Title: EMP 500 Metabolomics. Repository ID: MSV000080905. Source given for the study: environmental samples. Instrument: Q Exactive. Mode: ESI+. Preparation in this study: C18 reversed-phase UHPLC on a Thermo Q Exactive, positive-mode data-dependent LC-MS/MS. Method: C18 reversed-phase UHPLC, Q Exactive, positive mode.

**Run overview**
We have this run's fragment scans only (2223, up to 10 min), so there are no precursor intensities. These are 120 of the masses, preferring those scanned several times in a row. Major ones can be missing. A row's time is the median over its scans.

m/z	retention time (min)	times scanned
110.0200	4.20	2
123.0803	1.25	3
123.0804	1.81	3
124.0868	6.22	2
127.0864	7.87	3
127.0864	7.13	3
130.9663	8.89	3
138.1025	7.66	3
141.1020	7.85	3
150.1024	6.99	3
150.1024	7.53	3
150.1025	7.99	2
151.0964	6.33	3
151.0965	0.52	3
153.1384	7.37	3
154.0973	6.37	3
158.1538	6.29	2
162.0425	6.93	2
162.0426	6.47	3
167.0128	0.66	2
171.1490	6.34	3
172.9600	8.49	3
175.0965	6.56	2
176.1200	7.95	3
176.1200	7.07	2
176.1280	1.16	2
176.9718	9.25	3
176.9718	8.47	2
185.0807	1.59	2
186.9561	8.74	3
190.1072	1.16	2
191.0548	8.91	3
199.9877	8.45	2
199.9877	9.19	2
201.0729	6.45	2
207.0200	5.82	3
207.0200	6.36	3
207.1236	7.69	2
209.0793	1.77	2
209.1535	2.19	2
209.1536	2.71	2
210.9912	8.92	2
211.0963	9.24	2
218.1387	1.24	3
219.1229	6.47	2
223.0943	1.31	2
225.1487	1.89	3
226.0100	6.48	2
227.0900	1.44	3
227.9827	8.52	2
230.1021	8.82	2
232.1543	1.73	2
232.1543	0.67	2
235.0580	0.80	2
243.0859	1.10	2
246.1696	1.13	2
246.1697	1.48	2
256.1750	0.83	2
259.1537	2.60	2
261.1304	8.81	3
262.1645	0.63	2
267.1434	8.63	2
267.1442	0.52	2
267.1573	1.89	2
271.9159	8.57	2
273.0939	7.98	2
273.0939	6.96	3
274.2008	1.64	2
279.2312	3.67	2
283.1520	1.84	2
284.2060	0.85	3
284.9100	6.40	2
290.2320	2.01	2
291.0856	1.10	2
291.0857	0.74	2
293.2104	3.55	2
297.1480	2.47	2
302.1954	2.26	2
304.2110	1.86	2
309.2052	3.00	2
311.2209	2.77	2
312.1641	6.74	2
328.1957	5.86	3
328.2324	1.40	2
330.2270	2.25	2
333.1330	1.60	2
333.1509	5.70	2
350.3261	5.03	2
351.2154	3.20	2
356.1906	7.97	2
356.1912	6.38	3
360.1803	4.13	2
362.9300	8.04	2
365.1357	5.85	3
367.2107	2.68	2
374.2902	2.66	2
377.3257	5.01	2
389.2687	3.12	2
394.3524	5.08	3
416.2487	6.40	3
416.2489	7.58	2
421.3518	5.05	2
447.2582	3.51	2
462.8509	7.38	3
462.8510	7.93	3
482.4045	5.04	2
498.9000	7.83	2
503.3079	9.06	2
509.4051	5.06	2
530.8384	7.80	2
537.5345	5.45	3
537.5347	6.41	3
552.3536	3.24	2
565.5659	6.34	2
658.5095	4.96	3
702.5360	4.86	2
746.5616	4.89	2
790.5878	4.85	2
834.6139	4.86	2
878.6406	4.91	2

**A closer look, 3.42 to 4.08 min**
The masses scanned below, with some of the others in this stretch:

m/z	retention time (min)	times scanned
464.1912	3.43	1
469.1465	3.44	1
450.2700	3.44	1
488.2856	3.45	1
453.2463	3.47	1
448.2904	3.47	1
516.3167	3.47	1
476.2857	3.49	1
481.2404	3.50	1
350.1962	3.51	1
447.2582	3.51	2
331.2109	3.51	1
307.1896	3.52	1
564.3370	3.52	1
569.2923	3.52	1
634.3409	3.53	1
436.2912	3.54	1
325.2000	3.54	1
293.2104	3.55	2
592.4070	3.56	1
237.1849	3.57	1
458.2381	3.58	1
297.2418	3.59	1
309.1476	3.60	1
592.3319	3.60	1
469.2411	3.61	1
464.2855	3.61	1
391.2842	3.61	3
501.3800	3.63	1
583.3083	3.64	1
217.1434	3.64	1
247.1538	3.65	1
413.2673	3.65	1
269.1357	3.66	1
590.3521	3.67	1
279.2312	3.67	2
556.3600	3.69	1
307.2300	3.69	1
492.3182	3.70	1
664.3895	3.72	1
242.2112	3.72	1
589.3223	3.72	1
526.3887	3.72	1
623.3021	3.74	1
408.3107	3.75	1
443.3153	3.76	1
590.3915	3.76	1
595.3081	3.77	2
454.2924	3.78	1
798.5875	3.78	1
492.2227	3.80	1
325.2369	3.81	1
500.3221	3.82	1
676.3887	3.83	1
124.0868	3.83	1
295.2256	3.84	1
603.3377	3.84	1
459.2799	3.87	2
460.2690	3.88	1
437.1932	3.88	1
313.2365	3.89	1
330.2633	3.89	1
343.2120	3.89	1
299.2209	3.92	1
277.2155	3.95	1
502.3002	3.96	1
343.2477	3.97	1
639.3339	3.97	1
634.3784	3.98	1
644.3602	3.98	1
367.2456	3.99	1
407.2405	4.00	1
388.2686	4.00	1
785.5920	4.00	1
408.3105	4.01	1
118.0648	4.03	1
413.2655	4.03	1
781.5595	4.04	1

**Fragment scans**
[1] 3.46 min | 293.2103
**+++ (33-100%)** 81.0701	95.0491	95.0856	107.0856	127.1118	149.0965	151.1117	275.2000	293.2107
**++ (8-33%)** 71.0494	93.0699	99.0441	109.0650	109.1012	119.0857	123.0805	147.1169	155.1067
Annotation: Composition C18H29O3+; not identified further. (p = 1.00).
Annotated peaks:
m/z 293.2107 precursor
m/z 275.2000 C18H27O2+ loss of H2O
m/z 155.1067 C9H15O2+
m/z 151.1117 C10H15O+
m/z 149.0965 C10H13O+
m/z 147.1169 C11H15+
m/z 127.1118 C8H15O+
m/z 123.0805 C8H11O+
m/z 119.0857 C9H11+
m/z 109.1012 C8H13+
m/z 109.0650 C7H9O+
m/z 107.0856 C8H11+
m/z 99.0441 C5H7O2+
m/z 95.0856 C7H11+
m/z 95.0491 C6H7O+
m/z 93.0699 C7H9+
m/z 81.0701 C6H9+
m/z 71.0494 C4H7O+

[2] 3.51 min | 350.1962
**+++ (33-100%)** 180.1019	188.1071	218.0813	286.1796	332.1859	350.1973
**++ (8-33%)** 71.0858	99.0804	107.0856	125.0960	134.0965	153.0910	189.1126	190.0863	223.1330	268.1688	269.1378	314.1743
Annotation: Likely formula C19H27NO5 ([M+H]+, ion C19H28NO5+). (p = 0.81).
Annotated peaks:
m/z 350.1973 precursor
m/z 332.1859 C19H26NO4+ loss of H2O
m/z 314.1743 C19H24NO3+ loss of 2 H2O
m/z 286.1796 C18H24NO2+ loss of CH2O2 + H2O
m/z 269.1378 C14H21O5+ loss of C5H7N
m/z 268.1688 C18H22NO+
m/z 223.1330 C13H19O3+
m/z 218.0813 C12H12NO3+
m/z 190.0863 C11H12NO2+
m/z 188.1071 C12H14NO+
m/z 180.1019 C10H14NO2+
m/z 153.0910 C9H13O2+
m/z 134.0965 C9H12N+
m/z 125.0960 C8H13O+
m/z 107.0856 C8H11+
m/z 99.0804 C6H11O+
m/z 71.0858 C5H11+

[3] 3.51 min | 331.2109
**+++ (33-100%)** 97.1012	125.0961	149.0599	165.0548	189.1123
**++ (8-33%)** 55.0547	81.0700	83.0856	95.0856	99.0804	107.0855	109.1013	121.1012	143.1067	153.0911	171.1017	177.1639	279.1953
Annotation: Likely formula C17H30O6 ([M+H]+, ion C17H31O6+). (p = 0.73).
Annotated peaks:
m/z 189.1123 C9H17O4+
m/z 177.1639 C13H21+
m/z 171.1017 C9H15O3+
m/z 165.0548 C9H9O3+
m/z 153.0911 C9H13O2+
m/z 149.0599 C9H9O2+
m/z 143.1067 C8H15O2+
m/z 125.0961 C8H13O+
m/z 121.1012 C9H13+
m/z 109.1013 C8H13+
m/z 107.0855 C8H11+
m/z 99.0804 C6H11O+
m/z 97.1012 C7H13+
m/z 95.0856 C7H11+
m/z 83.0856 C6H11+
m/z 81.0700 C6H9+
m/z 55.0547 C4H7+

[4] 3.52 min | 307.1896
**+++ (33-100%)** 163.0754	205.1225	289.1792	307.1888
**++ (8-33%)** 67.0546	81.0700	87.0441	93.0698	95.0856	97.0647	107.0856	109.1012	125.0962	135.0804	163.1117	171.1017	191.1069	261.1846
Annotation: Composition C18H27O4+; not identified further. (p = 1.00).
Annotated peaks:
m/z 307.1888 precursor
m/z 289.1792 C18H25O3+ loss of H2O
m/z 261.1846 C17H25O2+ loss of CH2O2
m/z 205.1225 C13H17O2+
m/z 191.1069 C12H15O2+
m/z 171.1017 C9H15O3+
m/z 163.1117 C11H15O+
m/z 163.0754 C10H11O2+
m/z 135.0804 C9H11O+
m/z 125.0962 C8H13O+
m/z 109.1012 C8H13+
m/z 107.0856 C8H11+
m/z 97.0647 C6H9O+
m/z 95.0856 C7H11+
m/z 93.0698 C7H9+
m/z 87.0441 C4H7O2+
m/z 81.0700 C6H9+
m/z 67.0546 C5H7+

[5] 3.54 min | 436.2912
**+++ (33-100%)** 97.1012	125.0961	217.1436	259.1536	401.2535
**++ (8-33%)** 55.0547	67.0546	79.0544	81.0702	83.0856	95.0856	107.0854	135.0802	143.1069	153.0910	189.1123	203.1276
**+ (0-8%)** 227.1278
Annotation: Likely formula C21H38O8 ([M+NH4]+, ion C21H42NO8+). (p = 0.99).
Annotated peaks:
m/z 401.2535 C21H37O7+ loss of H2O + NH3
m/z 259.1536 C13H23O5+
m/z 227.1278 C12H19O4+
m/z 217.1436 C11H21O4+
m/z 203.1276 C10H19O4+
m/z 189.1123 C9H17O4+
m/z 153.0910 C9H13O2+
m/z 143.1069 C8H15O2+
m/z 135.0802 C9H11O+
m/z 125.0961 C8H13O+
m/z 107.0854 C8H11+
m/z 97.1012 C7H13+
m/z 95.0856 C7H11+
m/z 83.0856 C6H11+
m/z 81.0702 C6H9+
m/z 79.0544 C6H7+
m/z 67.0546 C5H7+
m/z 55.0547 C4H7+

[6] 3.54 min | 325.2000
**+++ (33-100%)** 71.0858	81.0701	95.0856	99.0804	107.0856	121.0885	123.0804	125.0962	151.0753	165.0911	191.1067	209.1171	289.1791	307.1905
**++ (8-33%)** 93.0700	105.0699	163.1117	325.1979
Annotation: Composition C18H29O5+; not identified further. (p = 0.96).
Annotated peaks:
m/z 325.1979 precursor
m/z 307.1905 C18H27O4+ loss of H2O
m/z 289.1791 C18H25O3+ loss of 2 H2O
m/z 209.1171 C12H17O3+
m/z 191.1067 C12H15O2+
m/z 165.0911 C10H13O2+
m/z 163.1117 C11H15O+
m/z 151.0753 C9H11O2+
m/z 125.0962 C8H13O+
m/z 123.0804 C8H11O+
m/z 107.0856 C8H11+
m/z 105.0699 C8H9+
m/z 99.0804 C6H11O+
m/z 95.0856 C7H11+
m/z 93.0700 C7H9+
m/z 81.0701 C6H9+
m/z 71.0858 C5H11+

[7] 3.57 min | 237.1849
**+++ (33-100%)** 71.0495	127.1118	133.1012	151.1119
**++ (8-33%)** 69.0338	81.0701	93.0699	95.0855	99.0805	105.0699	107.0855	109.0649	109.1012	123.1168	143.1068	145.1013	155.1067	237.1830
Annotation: Composition C15H25O2+; not identified further. (p = 1.00).
Annotated peaks:
m/z 237.1830 precursor
m/z 155.1067 C9H15O2+ loss of C6H10
m/z 151.1119 C10H15O+ loss of C5H10O
m/z 143.1068 C8H15O2+ loss of C7H10
m/z 133.1012 C10H13+
m/z 127.1118 C8H15O+
m/z 123.1168 C9H15+
m/z 109.1012 C8H13+
m/z 109.0649 C7H9O+
m/z 107.0855 C8H11+
m/z 105.0699 C8H9+
m/z 99.0805 C6H11O+
m/z 95.0855 C7H11+
m/z 93.0699 C7H9+
m/z 81.0701 C6H9+
m/z 71.0495 C4H7O+
m/z 69.0338 C4H5O+

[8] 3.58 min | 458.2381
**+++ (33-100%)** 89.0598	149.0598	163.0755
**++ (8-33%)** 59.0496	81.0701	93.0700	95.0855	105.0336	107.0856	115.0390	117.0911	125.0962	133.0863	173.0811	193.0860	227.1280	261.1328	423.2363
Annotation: Likely formula C22H32O9 ([M+NH4]+, ion C22H36NO9+). (p = 0.92).
Annotated peaks:
m/z 261.1328 C12H21O6+
m/z 227.1280 C12H19O4+
m/z 193.0860 C11H13O3+
m/z 173.0811 C8H13O4+
m/z 163.0755 C10H11O2+
m/z 149.0598 C9H9O2+
m/z 133.0863 C6H13O3+
m/z 125.0962 C8H13O+
m/z 117.0911 C6H13O2+
m/z 115.0390 C5H7O3+
m/z 107.0856 C8H11+
m/z 105.0336 C7H5O+
m/z 95.0855 C7H11+
m/z 93.0700 C7H9+
m/z 89.0598 C4H9O2+
m/z 81.0701 C6H9+
m/z 59.0496 C3H7O+

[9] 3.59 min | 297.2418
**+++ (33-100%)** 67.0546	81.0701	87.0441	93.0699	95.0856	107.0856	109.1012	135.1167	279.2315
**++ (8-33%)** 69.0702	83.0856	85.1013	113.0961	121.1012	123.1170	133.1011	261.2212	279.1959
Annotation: Likely formula C18H32O3 ([M+H]+, ion C18H33O3+). (p = 0.83).
Annotated peaks:
m/z 279.2315 C18H31O2+ loss of H2O
m/z 261.2212 C18H29O+ loss of 2 H2O
m/z 135.1167 C10H15+
m/z 133.1011 C10H13+
m/z 123.1170 C9H15+
m/z 121.1012 C9H13+
m/z 113.0961 C7H13O+
m/z 109.1012 C8H13+
m/z 107.0856 C8H11+
m/z 95.0856 C7H11+
m/z 93.0699 C7H9+
m/z 87.0441 C4H7O2+
m/z 85.1013 C6H13+
m/z 83.0856 C6H11+
m/z 81.0701 C6H9+
m/z 69.0702 C5H9+
m/z 67.0546 C5H7+

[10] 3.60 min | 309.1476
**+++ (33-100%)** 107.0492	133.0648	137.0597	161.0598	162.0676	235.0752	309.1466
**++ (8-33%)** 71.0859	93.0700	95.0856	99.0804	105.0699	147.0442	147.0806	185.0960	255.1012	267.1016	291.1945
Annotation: Composition C20H21O3+; not identified further. (p = 0.97).
Annotated peaks:
m/z 309.1466 precursor
m/z 267.1016 C17H15O3+ loss of C3H6
m/z 255.1012 C16H15O3+ loss of C4H6
m/z 235.0752 C16H11O2+ loss of C4H10O
m/z 185.0960 C13H13O+
m/z 162.0676 C10H10O2+•
m/z 161.0598 C10H9O2+
m/z 147.0806 C10H11O+
m/z 147.0442 C9H7O2+
m/z 137.0597 C8H9O2+
m/z 133.0648 C9H9O+
m/z 107.0492 C7H7O+
m/z 105.0699 C8H9+
m/z 99.0804 C6H11O+
m/z 95.0856 C7H11+
m/z 93.0700 C7H9+
m/z 71.0859 C5H11+

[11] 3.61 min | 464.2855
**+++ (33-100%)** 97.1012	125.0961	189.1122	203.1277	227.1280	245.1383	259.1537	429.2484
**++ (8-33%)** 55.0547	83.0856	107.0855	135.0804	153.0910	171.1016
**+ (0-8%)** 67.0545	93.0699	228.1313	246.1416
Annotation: Likely formula C22H38O9 ([M+NH4]+, ion C22H42NO9+). (p = 1.00).
Possible structures for C22H38O9 [M+NH4]+ (probability):
COC(=O)CCCCCCCC(=O)OCC(O)COC(=O)CCCCCCCC(=O)O (in silico), p=5%
COC(=O)CCCCCCCC(=O)OC(CO)COC(=O)CCCCCCCC(=O)O (in silico), p=4%
COC(=O)CCCCCCCC(=O)OCC(CO)OC(=O)CCCCCCCC(=O)O (in silico), p=4%
other, p=87%
Annotated peaks:
m/z 429.2484 C22H37O8+ loss of H2O + NH3
m/z 259.1537 C13H23O5+
m/z 245.1383 C12H21O5+
m/z 227.1280 C12H19O4+
m/z 203.1277 C10H19O4+
m/z 189.1122 C9H17O4+
m/z 171.1016 C9H15O3+
m/z 153.0910 C9H13O2+
m/z 135.0804 C9H11O+
m/z 125.0961 C8H13O+
m/z 107.0855 C8H11+
m/z 97.1012 C7H13+
m/z 93.0699 C7H9+
m/z 83.0856 C6H11+
m/z 67.0545 C5H7+
m/z 55.0547 C4H7+

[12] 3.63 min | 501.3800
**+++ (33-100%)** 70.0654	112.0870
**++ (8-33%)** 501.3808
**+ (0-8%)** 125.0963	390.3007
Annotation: Candidate ion formulas, none certain: C29H49N4O3+ 0.64. If right, neutral C29H48N4O3, [M+H]+. If C29H49N4O3+: peaks explained: 390.3007 C24H40NO3+, 112.0870 C5H10N3+, 70.0654 C4H8N+.

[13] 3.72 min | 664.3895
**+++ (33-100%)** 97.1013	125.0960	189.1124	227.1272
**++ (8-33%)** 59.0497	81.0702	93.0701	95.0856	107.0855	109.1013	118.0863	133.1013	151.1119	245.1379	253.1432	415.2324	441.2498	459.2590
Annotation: Composition C32H58NO13+; not identified further. (p = 0.99).
Annotated peaks:
m/z 459.2590 C23H39O9+
m/z 441.2498 C23H37O8+
m/z 415.2324 C21H35O8+
m/z 253.1432 C14H21O4+
m/z 245.1379 C12H21O5+
m/z 227.1272 C12H19O4+
m/z 189.1124 C9H17O4+
m/z 151.1119 C10H15O+
m/z 133.1013 C10H13+
m/z 125.0960 C8H13O+
m/z 109.1013 C8H13+
m/z 107.0855 C8H11+
m/z 97.1013 C7H13+
m/z 95.0856 C7H11+
m/z 93.0701 C7H9+
m/z 81.0702 C6H9+
m/z 59.0497 C3H7O+

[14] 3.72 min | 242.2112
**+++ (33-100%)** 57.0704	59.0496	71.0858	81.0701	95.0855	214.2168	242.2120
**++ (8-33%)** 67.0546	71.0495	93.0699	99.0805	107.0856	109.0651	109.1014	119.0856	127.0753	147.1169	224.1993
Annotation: Composition C14H28NO2+; not identified further. (p = 0.99).
Annotated peaks:
m/z 242.2120 precursor
m/z 214.2168 C13H28NO+ loss of CO
m/z 147.1169 C11H15+
m/z 127.0753 C7H11O2+
m/z 119.0856 C9H11+
m/z 109.1014 C8H13+
m/z 109.0651 C7H9O+
m/z 107.0856 C8H11+
m/z 99.0805 C6H11O+
m/z 95.0855 C7H11+
m/z 93.0699 C7H9+
m/z 81.0701 C6H9+
m/z 71.0858 C5H11+
m/z 71.0495 C4H7O+
m/z 67.0546 C5H7+
m/z 59.0496 C3H7O+
m/z 57.0704 C4H9+

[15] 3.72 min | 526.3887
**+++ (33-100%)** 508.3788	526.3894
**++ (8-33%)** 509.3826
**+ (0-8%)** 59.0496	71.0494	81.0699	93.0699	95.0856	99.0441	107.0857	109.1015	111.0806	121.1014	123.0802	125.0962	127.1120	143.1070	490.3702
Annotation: The ion is best explained as C33H52NO4+.
Annotated peaks:
m/z 526.3894 precursor
m/z 508.3788 C33H50NO3+ loss of H2O
m/z 490.3702 C33H48NO2+ loss of 2 H2O
m/z 143.1070 C8H15O2+
m/z 127.1120 C8H15O+
m/z 125.0962 C8H13O+
m/z 123.0802 C8H11O+
m/z 121.1014 C9H13+
m/z 111.0806 C7H11O+
m/z 109.1015 C8H13+
m/z 107.0857 C8H11+
m/z 99.0441 C5H7O2+
m/z 95.0856 C7H11+
m/z 93.0699 C7H9+
m/z 81.0699 C6H9+
m/z 71.0494 C4H7O+
m/z 59.0496 C3H7O+

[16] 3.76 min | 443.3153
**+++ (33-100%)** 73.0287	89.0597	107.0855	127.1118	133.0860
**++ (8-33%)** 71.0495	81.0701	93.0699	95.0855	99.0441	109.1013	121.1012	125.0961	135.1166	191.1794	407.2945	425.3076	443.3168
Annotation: Composition C28H43O4+; not identified further. (p = 1.00).
Annotated peaks:
m/z 443.3168 precursor
m/z 407.2945 C28H39O2+ loss of 2 H2O
m/z 191.1794 C14H23+
m/z 135.1166 C10H15+
m/z 127.1118 C8H15O+
m/z 125.0961 C8H13O+
m/z 121.1012 C9H13+
m/z 109.1013 C8H13+
m/z 107.0855 C8H11+
m/z 99.0441 C5H7O2+
m/z 95.0855 C7H11+
m/z 93.0699 C7H9+
m/z 81.0701 C6H9+
m/z 73.0287 C3H5O2+
m/z 71.0495 C4H7O+

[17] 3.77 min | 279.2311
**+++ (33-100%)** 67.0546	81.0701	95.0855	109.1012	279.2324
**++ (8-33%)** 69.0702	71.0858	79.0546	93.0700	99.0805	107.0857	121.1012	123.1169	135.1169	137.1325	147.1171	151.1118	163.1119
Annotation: Composition C18H31O2+; not identified further. (p = 1.00). Class: Fatty Acyls.
Annotated peaks:
m/z 279.2324 precursor
m/z 163.1119 C11H15O+
m/z 151.1118 C10H15O+
m/z 147.1171 C11H15+
m/z 137.1325 C10H17+
m/z 135.1169 C10H15+
m/z 123.1169 C9H15+
m/z 121.1012 C9H13+
m/z 109.1012 C8H13+
m/z 107.0857 C8H11+
m/z 99.0805 C6H11O+
m/z 95.0855 C7H11+
m/z 93.0700 C7H9+
m/z 81.0701 C6H9+
m/z 79.0546 C6H7+
m/z 71.0858 C5H11+
m/z 69.0702 C5H9+
m/z 67.0546 C5H7+

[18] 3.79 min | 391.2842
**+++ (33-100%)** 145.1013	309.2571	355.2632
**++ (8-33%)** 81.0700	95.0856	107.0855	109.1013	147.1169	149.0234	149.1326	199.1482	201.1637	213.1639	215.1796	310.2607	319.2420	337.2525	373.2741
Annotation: Putatively 12-Ketolithocholic acid (C24H38O4, [M+H]+): CC(CCC(=O)O)C1CCC2C3CCC4CC(O)CCC4(C)C3CC(=O)C12C.
Annotated peaks:
m/z 373.2741 C24H37O3+ loss of H2O
m/z 355.2632 C24H35O2+ loss of 2 H2O
m/z 337.2525 C24H33O+ loss of 3 H2O
m/z 319.2420 C24H31+
m/z 309.2571 C23H33+
m/z 215.1796 C16H23+
m/z 213.1639 C16H21+
m/z 201.1637 C15H21+
m/z 199.1482 C15H19+
m/z 149.1326 C11H17+
m/z 147.1169 C11H15+
m/z 145.1013 C11H13+
m/z 109.1013 C8H13+
m/z 107.0855 C8H11+
m/z 95.0856 C7H11+
m/z 81.0700 C6H9+

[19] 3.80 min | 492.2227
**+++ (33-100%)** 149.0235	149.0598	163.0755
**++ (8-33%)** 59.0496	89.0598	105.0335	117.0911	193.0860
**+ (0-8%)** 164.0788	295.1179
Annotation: Likely formula C25H30O9 ([M+NH4]+, ion C25H34NO9+). (p = 0.98).
Annotated peaks:
m/z 193.0860 C11H13O3+
m/z 163.0755 C10H11O2+
m/z 149.0598 C9H9O2+
m/z 149.0235 C8H5O3+
m/z 117.0911 C6H13O2+
m/z 105.0335 C7H5O+
m/z 89.0598 C4H9O2+
m/z 59.0496 C3H7O+

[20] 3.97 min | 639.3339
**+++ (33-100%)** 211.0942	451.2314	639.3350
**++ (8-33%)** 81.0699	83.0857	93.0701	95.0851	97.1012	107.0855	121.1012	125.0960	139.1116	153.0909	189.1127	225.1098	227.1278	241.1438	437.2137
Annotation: Best ion formula, uncertain: C31H52NaO12+.
Annotated peaks:
m/z 639.3350 precursor
m/z 437.2137 C21H34NaO8+
m/z 241.1438 C13H21O4+
m/z 227.1278 C12H19O4+
m/z 225.1098 C10H18NaO4+
m/z 211.0942 C9H16NaO4+
m/z 189.1127 C9H17O4+
m/z 153.0909 C9H13O2+
m/z 139.1116 C9H15O+
m/z 125.0960 C8H13O+
m/z 121.1012 C9H13+
m/z 107.0855 C8H11+
m/z 97.1012 C7H13+
m/z 95.0851 C7H11+
m/z 93.0701 C7H9+
m/z 83.0857 C6H11+
m/z 81.0699 C6H9+

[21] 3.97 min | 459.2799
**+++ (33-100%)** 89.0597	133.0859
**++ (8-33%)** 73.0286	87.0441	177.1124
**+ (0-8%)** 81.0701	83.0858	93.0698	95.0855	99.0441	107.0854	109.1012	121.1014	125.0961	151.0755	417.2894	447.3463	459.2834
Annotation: Tentatively decaethylene glycol, OCCOCCOCCOCCOCCOCCOCCOCCOCCOCCO (C20H42O11, [M+H]+). (p = 0.64). Class: Organooxygen compounds.
Possible structures for C20H42O11 [M+H]+ (probability):
decaethylene glycol, OCCOCCOCCOCCOCCOCCOCCOCCOCCOCCO, p=64%
other, p=36%
Annotated peaks:
m/z 459.2834 precursor
m/z 177.1124 C8H17O4+
m/z 133.0859 C6H13O3+
m/z 95.0855 C7H11+
m/z 93.0698 C7H9+
m/z 89.0597 C4H9O2+
m/z 87.0441 C4H7O2+
m/z 81.0701 C6H9+
m/z 73.0286 C3H5O2+

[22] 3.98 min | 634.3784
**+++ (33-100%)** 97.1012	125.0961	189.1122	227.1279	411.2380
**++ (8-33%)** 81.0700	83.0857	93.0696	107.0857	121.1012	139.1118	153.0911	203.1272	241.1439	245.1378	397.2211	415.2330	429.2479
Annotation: Best ion formula, uncertain: C31H56NO12+.
Annotated peaks:
m/z 429.2479 C22H37O8+
m/z 415.2330 C21H35O8+
m/z 411.2380 C22H35O7+
m/z 397.2211 C21H33O7+
m/z 245.1378 C12H21O5+
m/z 241.1439 C13H21O4+
m/z 227.1279 C12H19O4+
m/z 203.1272 C10H19O4+
m/z 189.1122 C9H17O4+
m/z 153.0911 C9H13O2+
m/z 139.1118 C9H15O+
m/z 125.0961 C8H13O+
m/z 121.1012 C9H13+
m/z 107.0857 C8H11+
m/z 97.1012 C7H13+
m/z 93.0696 C7H9+
m/z 83.0857 C6H11+
m/z 81.0700 C6H9+

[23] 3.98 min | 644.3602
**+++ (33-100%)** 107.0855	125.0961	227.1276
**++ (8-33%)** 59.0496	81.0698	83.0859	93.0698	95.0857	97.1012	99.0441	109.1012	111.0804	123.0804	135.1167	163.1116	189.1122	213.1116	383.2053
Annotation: Low-mass fragments fit 135.1167 C10H15+, 125.0961 C8H13O+, 111.0804 C7H11O+, 109.1012 C8H13+, 107.0855 C8H11+, 99.0441 C5H7O2+, 97.1012 C7H13+, 95.0857 C7H11+, 93.0698 C7H9+, 83.0859 C6H11+, 81.0698 C6H9+, 59.0496 C3H7O+. Candidate ion formulas, none certain: C39H50NO7+ 0.08.

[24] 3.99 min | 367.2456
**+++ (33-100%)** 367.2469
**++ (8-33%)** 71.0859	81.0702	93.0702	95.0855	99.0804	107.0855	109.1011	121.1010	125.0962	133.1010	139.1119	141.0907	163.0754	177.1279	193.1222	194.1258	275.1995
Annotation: Best ion formula, uncertain: C21H35O5+. This scan alone may not settle the call. (p = 0.73).
Annotated peaks:
m/z 367.2469 precursor
m/z 275.1995 C18H27O2+ loss of C3H8O3
m/z 193.1222 C12H17O2+
m/z 177.1279 C12H17O+
m/z 163.0754 C10H11O2+
m/z 141.0907 C8H13O2+
m/z 139.1119 C9H15O+
m/z 133.1010 C10H13+
m/z 125.0962 C8H13O+
m/z 121.1010 C9H13+
m/z 109.1011 C8H13+
m/z 107.0855 C8H11+
m/z 99.0804 C6H11O+
m/z 95.0855 C7H11+
m/z 93.0702 C7H9+
m/z 81.0702 C6H9+
m/z 71.0859 C5H11+

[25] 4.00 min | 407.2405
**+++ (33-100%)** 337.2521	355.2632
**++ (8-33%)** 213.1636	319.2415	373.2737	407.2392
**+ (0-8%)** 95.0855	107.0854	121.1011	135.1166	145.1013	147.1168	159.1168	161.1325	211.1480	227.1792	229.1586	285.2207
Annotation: Best ion formula, uncertain: C21H36NaO6+. This scan alone may not settle the call. Much of the strong signal is not assigned to this ion.

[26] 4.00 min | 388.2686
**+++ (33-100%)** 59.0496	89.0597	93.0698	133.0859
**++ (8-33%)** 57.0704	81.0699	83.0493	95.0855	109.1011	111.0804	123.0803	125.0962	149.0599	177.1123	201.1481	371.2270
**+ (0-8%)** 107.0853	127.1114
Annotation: Likely formula C20H34O6 ([M+NH4]+, ion C20H38NO6+). This scan alone may not settle the call. (p = 0.77).
Annotated peaks:
m/z 201.1481 C11H21O3+
m/z 177.1123 C8H17O4+
m/z 149.0599 C9H9O2+
m/z 133.0859 C6H13O3+
m/z 127.1114 C8H15O+
m/z 125.0962 C8H13O+
m/z 123.0803 C8H11O+
m/z 111.0804 C7H11O+
m/z 109.1011 C8H13+
m/z 107.0853 C8H11+
m/z 95.0855 C7H11+
m/z 93.0698 C7H9+
m/z 89.0597 C4H9O2+
m/z 83.0493 C5H7O+
m/z 81.0699 C6H9+
m/z 59.0496 C3H7O+
m/z 57.0704 C4H9+

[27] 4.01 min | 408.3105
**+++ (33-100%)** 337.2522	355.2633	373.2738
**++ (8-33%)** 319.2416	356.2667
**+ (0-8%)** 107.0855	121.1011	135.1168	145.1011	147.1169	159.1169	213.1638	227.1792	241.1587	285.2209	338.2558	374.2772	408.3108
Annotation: Tentatively 7alpha-hydroxy-3-oxo-5beta-cholan-24-oate, CC(CCC(=O)O)C1CCC2C3C(O)CC4CC(=O)CCC4(C)C3CCC12C or a related isomer (C24H38O4, [M+NH4]+). (p = 0.68).
Annotated peaks:
m/z 408.3108 precursor
m/z 373.2738 C24H37O3+ loss of H2O + NH3
m/z 355.2633 C24H35O2+ loss of 2 H2O + NH3
m/z 337.2522 C24H33O+
m/z 319.2416 C24H31+
m/z 213.1638 C16H21+
m/z 159.1169 C12H15+

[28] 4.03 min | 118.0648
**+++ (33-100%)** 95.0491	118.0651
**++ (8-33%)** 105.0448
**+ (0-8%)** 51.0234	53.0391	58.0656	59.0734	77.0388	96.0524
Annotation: Best ion formula, uncertain: C8H8N+.

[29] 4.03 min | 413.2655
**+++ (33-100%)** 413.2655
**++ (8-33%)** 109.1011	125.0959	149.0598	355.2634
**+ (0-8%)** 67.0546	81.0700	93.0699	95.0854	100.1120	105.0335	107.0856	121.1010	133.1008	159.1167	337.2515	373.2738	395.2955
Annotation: Comes out with scan 27, and the two masses fit one molecule, C24H38O4, as [M+NH4]+ there and [M+Na]+ here. That would make the ion C24H38NaO4+.
Possible structures for C24H38O4 [M+Na]+ (probability):
3a,7k-chenodeoxy-cholic-acid, CC(CCC(=O)O)C1CCC2C3C(=O)CC4CC(O)CCC4(C)C3CCC12C, p=17%
12-Ketolithocholic acid, CC(CCC(=O)O)C1CCC2C3CCC4CC(O)CCC4(C)C3CC(=O)C12C, p=4%
other, p=79%
Annotated peaks:
m/z 413.2655 precursor
m/z 373.2738 C24H37O3+ loss of HNaO
m/z 355.2634 C24H35O2+
m/z 159.1167 C12H15+
m/z 149.0598 C9H9O2+
m/z 133.1008 C10H13+
m/z 125.0959 C8H13O+
m/z 121.1010 C9H13+
m/z 109.1011 C8H13+
m/z 107.0856 C8H11+
m/z 105.0335 C7H5O+
m/z 95.0854 C7H11+
m/z 93.0699 C7H9+
m/z 81.0700 C6H9+
m/z 67.0546 C5H7+

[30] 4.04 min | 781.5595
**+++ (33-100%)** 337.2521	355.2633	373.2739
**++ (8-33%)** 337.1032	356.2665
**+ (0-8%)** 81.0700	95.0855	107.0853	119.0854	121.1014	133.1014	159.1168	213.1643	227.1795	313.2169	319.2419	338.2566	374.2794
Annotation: Comes out with scan 27, and together they fit one molecule, C24H38O4, as [M+NH4]+ there and [2M+H]+ here. The ion is then C48H77O8+.
Annotated peaks:
m/z 373.2739 C24H37O3+
m/z 355.2633 C24H35O2+
m/z 337.2521 C24H33O+
m/z 319.2419 C24H31+
m/z 213.1643 C16H21+
m/z 107.0853 C8H11+
m/z 95.0855 C7H11+

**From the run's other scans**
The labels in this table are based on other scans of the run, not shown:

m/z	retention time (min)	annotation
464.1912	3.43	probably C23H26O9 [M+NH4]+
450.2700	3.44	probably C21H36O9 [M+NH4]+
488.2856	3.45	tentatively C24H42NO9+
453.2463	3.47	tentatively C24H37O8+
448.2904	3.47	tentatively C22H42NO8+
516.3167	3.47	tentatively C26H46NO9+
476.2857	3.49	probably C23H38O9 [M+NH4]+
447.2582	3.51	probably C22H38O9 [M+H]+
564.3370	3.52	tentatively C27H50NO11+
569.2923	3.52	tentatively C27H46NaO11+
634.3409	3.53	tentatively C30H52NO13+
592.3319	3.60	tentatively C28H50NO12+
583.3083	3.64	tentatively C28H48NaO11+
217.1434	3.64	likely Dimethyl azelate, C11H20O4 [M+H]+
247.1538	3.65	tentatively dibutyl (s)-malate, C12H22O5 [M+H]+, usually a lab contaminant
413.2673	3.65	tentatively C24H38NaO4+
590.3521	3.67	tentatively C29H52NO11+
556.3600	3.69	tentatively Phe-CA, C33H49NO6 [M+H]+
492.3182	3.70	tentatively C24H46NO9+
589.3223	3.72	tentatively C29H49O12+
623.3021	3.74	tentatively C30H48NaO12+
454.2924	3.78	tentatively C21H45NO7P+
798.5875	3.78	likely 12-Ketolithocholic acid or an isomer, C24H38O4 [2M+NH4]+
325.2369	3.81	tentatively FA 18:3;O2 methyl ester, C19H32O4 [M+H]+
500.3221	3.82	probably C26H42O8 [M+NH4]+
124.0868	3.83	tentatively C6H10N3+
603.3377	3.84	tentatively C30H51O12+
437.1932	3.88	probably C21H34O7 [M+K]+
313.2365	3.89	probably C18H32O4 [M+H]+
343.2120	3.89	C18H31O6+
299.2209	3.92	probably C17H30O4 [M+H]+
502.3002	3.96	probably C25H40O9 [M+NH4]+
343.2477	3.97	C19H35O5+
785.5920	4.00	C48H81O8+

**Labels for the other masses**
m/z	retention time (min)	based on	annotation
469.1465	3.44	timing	probably [M+Na]+ of the molecule that gives 464.1912 (C23H26O9)
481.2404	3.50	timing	probably [M+Na]+ of the molecule that gives 476.2857 (C23H38O9)
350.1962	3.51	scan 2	probably C19H27NO5 [M+H]+
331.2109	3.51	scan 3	probably C17H30O6 [M+H]+
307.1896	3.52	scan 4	C18H27O4+
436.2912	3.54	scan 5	probably C21H38O8 [M+NH4]+
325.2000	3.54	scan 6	C18H29O5+
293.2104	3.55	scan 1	C18H29O3+
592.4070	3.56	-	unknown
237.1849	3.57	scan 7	C15H25O2+
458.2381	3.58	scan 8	probably C22H32O9 [M+NH4]+
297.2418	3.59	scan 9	probably C18H32O3 [M+H]+
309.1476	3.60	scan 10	C20H21O3+
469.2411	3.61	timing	probably [M+Na]+ of the molecule that gives 464.2855 (C22H38O9)
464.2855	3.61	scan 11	probably C22H38O9 [M+NH4]+
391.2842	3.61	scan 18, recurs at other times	putatively 12-Ketolithocholic acid, C24H38O4 [M+H]+ (perhaps background, or a peak's tail)
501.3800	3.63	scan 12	unknown
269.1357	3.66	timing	probably [M+Na]+ of the molecule that gives 247.1538 (tentatively dibutyl (s)-malate), usually a lab contaminant
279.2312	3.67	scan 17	C18H31O2+
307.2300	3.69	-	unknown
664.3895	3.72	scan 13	C32H58NO13+
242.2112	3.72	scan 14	C14H28NO2+
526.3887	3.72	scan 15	C33H52NO4+
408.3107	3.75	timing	probably [M+NH4]+ of the molecule that gives 798.5875 (likely 12-Ketolithocholic acid or an isomer)
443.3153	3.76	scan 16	C28H43O4+
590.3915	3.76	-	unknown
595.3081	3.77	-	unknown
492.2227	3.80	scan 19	probably C25H30O9 [M+NH4]+
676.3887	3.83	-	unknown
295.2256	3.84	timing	probably [M+H-H2O]+ of the molecule that gives 313.2365 (C18H32O4)
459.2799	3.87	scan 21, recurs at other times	tentatively decaethylene glycol, C20H42O11 [M+H]+, usually a lab contaminant (perhaps background, or a peak's tail)
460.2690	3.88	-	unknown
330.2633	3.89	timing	probably [M+NH4]+ of the molecule that gives 313.2365 (C18H32O4)
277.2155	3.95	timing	probably [M+H-2H2O]+ of the molecule that gives 313.2365 (C18H32O4)
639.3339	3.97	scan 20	tentatively C31H52NaO12+
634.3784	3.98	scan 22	tentatively C31H56NO12+
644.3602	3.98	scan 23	unknown
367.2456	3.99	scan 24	tentatively C21H35O5+
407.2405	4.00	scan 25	tentatively C21H36NaO6+ (the spectrum may be mixed)
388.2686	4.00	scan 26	probably C20H34O6 [M+NH4]+
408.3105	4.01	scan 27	tentatively 7alpha-hydroxy-3-oxo-5beta-cholan-24-oate or an isomer, C24H38O4 [M+NH4]+
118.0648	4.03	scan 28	tentatively C8H8N+
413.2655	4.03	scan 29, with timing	probably [M+Na]+ of the molecule that gives 408.3105 (tentatively 7alpha-hydroxy-3-oxo-5beta-cholan-24-oate or an isomer)
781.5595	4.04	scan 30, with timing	probably [2M+H]+ of the molecule that gives 408.3105 (tentatively 7alpha-hydroxy-3-oxo-5beta-cholan-24-oate or an isomer)

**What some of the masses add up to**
- At 3.43 min, 2 masses probably come from one molecule, C23H26O9: 464.1912 [M+NH4]+ and 469.1465 [M+Na]+.
- At 3.49 min, 2 masses probably come from one molecule, C23H38O9: 476.2857 [M+NH4]+ and 481.2404 [M+Na]+.
- At 3.61 min, 2 masses probably come from one molecule, C22H38O9: 464.2855 [M+NH4]+ and 469.2411 [M+Na]+.
- At 3.65 min, 2 masses probably come from one molecule, tentatively dibutyl (s)-malate (C12H22O5), usually a lab contaminant: 247.1538 [M+H]+ and 269.1357 [M+Na]+.
- At 3.78 min, 2 masses probably come from one molecule, likely 12-Ketolithocholic acid or an isomer (C24H38O4): 798.5875 [2M+NH4]+ and 408.3107 [M+NH4]+.
- At 3.89 min, 4 masses probably come from one molecule, C18H32O4: 313.2365 [M+H]+, 330.2633 [M+NH4]+, 295.2256 [M+H-H2O]+ and 277.2155 [M+H-2H2O]+.
- At 4.01 min, 3 masses probably come from one molecule, tentatively 7alpha-hydroxy-3-oxo-5beta-cholan-24-oate or an isomer (C24H38O4): 408.3105 [M+NH4]+, 413.2655 [M+Na]+ and 781.5595 [2M+H]+.